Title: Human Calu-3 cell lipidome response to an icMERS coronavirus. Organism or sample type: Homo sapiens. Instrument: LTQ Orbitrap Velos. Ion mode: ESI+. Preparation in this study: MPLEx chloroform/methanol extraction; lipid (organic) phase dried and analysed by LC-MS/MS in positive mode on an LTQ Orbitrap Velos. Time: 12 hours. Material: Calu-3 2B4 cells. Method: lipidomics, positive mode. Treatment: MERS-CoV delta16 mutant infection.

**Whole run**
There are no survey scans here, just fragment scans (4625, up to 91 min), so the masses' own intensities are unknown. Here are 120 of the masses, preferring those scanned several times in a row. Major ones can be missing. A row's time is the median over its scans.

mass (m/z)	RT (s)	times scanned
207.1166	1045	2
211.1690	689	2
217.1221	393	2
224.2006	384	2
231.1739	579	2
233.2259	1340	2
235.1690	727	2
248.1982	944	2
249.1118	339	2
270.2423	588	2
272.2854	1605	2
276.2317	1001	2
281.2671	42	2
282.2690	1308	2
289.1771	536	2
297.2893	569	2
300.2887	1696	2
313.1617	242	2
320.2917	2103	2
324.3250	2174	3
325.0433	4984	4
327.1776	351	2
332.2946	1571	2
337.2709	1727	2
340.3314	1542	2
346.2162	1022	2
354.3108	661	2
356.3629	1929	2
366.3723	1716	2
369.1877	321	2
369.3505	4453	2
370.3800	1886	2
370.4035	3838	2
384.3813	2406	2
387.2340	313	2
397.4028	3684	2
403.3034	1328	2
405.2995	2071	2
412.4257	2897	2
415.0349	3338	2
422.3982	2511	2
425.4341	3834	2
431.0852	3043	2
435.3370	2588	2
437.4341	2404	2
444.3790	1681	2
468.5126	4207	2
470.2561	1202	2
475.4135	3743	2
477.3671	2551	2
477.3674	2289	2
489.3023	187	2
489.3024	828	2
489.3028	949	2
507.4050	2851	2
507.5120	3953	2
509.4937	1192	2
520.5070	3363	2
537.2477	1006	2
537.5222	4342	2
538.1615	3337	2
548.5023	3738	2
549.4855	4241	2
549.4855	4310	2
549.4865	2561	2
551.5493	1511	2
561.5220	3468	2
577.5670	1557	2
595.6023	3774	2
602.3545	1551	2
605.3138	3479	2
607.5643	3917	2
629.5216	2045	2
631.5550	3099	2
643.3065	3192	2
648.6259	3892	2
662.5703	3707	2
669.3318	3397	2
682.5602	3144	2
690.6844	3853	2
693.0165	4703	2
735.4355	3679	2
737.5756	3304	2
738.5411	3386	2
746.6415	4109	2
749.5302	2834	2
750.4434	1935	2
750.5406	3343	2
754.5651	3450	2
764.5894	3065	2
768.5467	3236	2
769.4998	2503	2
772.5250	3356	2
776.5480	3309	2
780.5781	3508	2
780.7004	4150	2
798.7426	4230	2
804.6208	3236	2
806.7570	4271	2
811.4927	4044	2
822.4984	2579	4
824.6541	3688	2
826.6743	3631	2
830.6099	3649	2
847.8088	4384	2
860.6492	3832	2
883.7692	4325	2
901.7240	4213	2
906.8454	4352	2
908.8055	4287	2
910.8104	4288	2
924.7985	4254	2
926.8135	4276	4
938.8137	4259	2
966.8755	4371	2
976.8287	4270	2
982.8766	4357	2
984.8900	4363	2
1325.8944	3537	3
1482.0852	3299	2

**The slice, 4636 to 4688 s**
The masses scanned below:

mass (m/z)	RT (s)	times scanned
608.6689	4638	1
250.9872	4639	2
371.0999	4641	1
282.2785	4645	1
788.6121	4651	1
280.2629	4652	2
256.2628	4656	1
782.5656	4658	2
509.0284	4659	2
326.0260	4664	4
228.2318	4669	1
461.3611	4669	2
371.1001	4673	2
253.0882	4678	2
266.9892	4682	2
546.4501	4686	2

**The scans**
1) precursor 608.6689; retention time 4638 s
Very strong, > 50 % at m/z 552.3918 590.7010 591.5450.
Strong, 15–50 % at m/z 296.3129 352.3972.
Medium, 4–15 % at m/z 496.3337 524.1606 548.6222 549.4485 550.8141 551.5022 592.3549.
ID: Reads as inorganic or metal-containing ion. Estimated probability 0.80.

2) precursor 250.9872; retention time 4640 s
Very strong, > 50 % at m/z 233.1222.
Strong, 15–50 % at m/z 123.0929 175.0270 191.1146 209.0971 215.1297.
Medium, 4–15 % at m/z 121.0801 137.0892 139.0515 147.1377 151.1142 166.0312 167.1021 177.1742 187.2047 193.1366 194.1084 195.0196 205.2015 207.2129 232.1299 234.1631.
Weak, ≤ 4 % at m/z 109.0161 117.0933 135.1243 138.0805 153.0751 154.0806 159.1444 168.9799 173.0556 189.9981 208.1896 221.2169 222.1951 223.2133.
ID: Reads as inorganic or metal-containing ion. A better scan would help confirm this. Estimated probability 0.78.

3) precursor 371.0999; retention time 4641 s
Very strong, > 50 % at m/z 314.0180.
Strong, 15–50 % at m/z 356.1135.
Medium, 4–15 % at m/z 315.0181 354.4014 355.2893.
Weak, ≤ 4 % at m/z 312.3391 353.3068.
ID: Reads as siloxane background ion. A better scan would help confirm this. Estimated probability 0.93.

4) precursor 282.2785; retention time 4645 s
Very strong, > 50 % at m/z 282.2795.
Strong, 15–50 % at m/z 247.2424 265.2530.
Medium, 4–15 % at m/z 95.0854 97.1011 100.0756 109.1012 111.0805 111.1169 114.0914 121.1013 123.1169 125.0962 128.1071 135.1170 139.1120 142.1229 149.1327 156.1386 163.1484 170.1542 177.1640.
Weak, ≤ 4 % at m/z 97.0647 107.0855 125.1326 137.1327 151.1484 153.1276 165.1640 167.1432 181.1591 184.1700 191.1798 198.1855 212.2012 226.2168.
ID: Tentatively the lipid FA 18:1 amide (C18H35NO, [M+H]+). Estimated probability 0.61.
Peak assignments:
95.0854 C7H11+ (C11H25NO lost)
97.0647 C6H9O+ (C12H27N lost)
97.1011 C7H13+ (C11H23NO lost)
100.0756 C5H10NO+ (C13H26 lost)
107.0855 C8H11+
109.1012 C8H13+ (C10H23NO lost)
111.0805 C7H11O+ (C11H25N lost)
111.1169 C8H15+ (C10H21NO lost)
114.0914 C6H12NO+ (C12H24 lost)
121.1013 C9H13+
123.1169 C9H15+ (C9H21NO lost)
125.0962 C8H13O+ (C10H23N lost)
125.1326 C9H17+ (C9H19NO lost)
128.1071 C7H14NO+ (C11H22 lost)
135.1170 C10H15+
137.1327 C10H17+ (C8H19NO lost)
139.1120 C9H15O+ (C9H21N lost)
142.1229 C8H16NO+ (C10H20 lost)
149.1327 C11H17+
151.1484 C11H19+ (C7H17NO lost)
153.1276 C10H17O+ (C8H19N lost)
156.1386 C9H18NO+ (C9H18 lost)
165.1640 C12H21+ (C6H15NO lost)
167.1432 C11H19O+ (C7H17N lost)
170.1542 C10H20NO+ (C8H16 lost)
181.1591 C12H21O+ (C6H15N lost)
184.1700 C11H22NO+ (C7H14 lost)
198.1855 C12H24NO+ (C6H12 lost)
212.2012 C13H26NO+ (C5H10 lost)
226.2168 C14H28NO+ (C4H8 lost)
247.2424 C18H31+ (H2O + NH3 lost)
265.2530 C18H33O+ (NH3 lost)
282.2795 C18H36NO+ (precursor)

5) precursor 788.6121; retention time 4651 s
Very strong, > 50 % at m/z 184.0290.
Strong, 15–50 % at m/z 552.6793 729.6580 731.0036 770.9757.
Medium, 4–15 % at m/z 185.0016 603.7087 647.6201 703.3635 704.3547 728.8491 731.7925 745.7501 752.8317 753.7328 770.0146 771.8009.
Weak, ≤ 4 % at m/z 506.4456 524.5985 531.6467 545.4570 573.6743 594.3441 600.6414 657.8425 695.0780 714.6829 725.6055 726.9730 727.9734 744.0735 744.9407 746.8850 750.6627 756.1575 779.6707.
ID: Tentative composition C44H87NO8P+. A better scan would help confirm this.

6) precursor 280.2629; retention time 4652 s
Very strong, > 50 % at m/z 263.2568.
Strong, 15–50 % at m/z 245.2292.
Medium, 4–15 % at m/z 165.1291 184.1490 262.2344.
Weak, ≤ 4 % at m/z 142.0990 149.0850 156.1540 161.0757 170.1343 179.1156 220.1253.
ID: Tentative composition C18H34NO+. Some main peaks are unassigned, so the spectrum may be mixed.

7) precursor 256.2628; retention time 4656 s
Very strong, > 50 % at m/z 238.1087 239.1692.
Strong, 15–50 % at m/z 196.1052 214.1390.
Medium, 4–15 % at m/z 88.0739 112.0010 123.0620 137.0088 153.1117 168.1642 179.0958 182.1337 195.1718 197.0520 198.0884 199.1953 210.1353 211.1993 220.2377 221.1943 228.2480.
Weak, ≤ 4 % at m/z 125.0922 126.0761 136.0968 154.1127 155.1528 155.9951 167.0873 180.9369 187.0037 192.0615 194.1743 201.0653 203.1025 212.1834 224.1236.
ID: Tentative composition C16H34NO+. Some main peaks are unassigned, so the spectrum may be mixed.

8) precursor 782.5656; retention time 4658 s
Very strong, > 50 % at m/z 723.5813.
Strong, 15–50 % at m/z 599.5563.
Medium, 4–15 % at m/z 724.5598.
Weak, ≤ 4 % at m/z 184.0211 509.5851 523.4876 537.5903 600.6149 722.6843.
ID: Tentative composition C42H82NNaO8P+.

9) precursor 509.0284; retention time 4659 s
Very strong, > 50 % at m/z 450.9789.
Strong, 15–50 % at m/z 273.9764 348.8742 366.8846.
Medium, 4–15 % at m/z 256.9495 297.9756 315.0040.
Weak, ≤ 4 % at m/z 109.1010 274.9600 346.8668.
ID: Reads as inorganic or metal-containing ion. Estimated probability 0.80.

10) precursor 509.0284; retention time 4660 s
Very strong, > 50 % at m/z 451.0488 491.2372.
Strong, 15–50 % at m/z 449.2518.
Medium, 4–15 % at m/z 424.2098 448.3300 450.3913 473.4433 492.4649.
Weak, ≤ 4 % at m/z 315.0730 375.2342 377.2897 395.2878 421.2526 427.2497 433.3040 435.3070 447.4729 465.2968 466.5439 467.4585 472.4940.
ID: Reads as inorganic or metal-containing ion. A better scan would help confirm this. Estimated probability 0.78.

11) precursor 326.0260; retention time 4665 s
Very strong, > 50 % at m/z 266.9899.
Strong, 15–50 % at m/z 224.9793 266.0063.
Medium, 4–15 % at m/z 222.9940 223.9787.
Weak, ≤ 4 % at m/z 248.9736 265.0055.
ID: Tentative formulas, best first: C14H7F3NO5+, score 0.30. Precursor loses C2H4O2 to 266.0063.

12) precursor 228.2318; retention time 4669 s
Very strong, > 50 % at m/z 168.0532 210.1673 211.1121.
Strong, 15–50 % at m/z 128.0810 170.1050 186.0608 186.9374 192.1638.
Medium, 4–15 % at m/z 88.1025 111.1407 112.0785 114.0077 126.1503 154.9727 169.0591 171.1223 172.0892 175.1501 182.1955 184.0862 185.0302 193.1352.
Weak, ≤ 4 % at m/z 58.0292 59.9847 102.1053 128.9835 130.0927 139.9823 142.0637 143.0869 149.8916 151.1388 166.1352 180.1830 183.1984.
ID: Tentative composition C14H30NO+. A better scan would help confirm this. Some main peaks are unassigned, so the spectrum may be mixed.

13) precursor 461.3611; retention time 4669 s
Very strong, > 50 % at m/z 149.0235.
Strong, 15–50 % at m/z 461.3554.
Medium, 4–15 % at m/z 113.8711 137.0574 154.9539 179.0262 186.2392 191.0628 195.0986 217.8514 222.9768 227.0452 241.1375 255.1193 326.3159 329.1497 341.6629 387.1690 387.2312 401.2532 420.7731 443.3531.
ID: Tentative composition C29H49O4+. Estimated probability 0.75.
Peak assignments:
149.0235 C8H5O3+
443.3531 C29H47O3+ (H2O lost)
Possible structures for C29H48O4 [M+H]+ (probability):
1-O-decyl 2-O-undecyl benzene-1,2-dicarboxylate, CCCCCCCCCCCOC(=O)c1ccccc1C(=O)OCCCCCCCCCC: 13%
1-O-decyl 2-O-(9-methyldecyl) benzene-1,2-dicarboxylate, CCCCCCCCCCOC(=O)c1ccccc1C(=O)OCCCCCCCCC(C)C: 5%
1-O-hexadecyl 2-O-(3-methylbutyl) benzene-1,2-dicarboxylate, CCCCCCCCCCCCCCCCOC(=O)c1ccccc1C(=O)OCCC(C)C: 3%
none of these: 79%

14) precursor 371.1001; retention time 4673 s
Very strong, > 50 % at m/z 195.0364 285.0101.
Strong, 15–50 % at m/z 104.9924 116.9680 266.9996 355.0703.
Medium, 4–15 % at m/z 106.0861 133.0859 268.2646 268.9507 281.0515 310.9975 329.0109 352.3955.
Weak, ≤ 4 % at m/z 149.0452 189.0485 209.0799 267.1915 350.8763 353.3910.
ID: Reads as siloxane background ion. Estimated probability 0.95.

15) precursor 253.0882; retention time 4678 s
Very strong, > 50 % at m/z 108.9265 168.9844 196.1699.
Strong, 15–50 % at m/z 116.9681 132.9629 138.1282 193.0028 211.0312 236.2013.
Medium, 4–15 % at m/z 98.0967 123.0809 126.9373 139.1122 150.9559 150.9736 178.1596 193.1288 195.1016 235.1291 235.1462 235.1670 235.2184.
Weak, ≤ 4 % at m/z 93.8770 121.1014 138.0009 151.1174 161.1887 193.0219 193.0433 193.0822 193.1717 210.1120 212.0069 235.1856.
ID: Small ions: 139.1122 C9H15O+.

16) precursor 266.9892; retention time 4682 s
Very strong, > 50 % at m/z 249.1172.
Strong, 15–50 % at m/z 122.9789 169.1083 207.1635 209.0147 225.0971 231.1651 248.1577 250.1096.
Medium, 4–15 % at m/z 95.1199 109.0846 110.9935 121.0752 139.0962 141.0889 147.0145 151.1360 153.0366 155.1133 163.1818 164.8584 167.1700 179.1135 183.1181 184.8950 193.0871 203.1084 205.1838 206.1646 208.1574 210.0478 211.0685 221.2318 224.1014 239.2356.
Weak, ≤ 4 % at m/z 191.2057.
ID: Reads as inorganic or metal-containing ion. A better scan would help confirm this. Estimated probability 0.78.

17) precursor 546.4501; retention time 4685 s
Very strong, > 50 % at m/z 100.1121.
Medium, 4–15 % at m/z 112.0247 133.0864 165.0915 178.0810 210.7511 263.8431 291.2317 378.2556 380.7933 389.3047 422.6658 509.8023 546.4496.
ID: Tentative composition C34H60NO4+. A better scan would help confirm this. Estimated probability 0.79.
Peak assignments:
100.1121 C6H14N+
165.0915 C10H13O2+
291.2317 C19H31O2+
389.3047 C25H41O3+ (C9H19NO lost)
546.4496 C34H60NO4+ (precursor)

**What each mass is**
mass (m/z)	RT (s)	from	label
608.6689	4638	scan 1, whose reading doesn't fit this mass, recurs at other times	unknown (perhaps background, or a peak's tail)
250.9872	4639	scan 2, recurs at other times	probably an inorganic or metal-containing ion (perhaps background, or a peak's tail)
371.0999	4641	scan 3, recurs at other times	probably a siloxane background ion (perhaps background, or a peak's tail)
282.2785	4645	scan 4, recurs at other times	tentatively FA 18:1 amide, C18H35NO [M+H]+, usually a lab contaminant (perhaps background, or a peak's tail)
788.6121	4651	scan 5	tentatively C44H87NO8P+
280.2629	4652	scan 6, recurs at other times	tentatively C18H34NO+ (the spectrum may be mixed) (perhaps background, or a peak's tail)
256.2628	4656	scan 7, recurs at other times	tentatively C16H34NO+ (the spectrum may be mixed) (perhaps background, or a peak's tail)
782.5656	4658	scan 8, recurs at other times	tentatively C42H82NNaO8P+ (perhaps background, or a peak's tail)
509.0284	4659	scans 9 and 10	probably an inorganic or metal-containing ion
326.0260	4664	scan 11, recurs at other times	unknown (perhaps background, or a peak's tail)
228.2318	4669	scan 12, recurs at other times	tentatively C14H30NO+ (the spectrum may be mixed) (perhaps background, or a peak's tail)
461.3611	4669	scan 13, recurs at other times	tentatively C29H49O4+ (perhaps background, or a peak's tail)
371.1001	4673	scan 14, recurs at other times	probably a siloxane background ion (perhaps background, or a peak's tail)
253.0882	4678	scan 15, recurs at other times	unknown (perhaps background, or a peak's tail)
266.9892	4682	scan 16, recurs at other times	probably an inorganic or metal-containing ion (perhaps background, or a peak's tail)
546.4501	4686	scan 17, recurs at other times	tentatively C34H60NO4+ (perhaps background, or a peak's tail)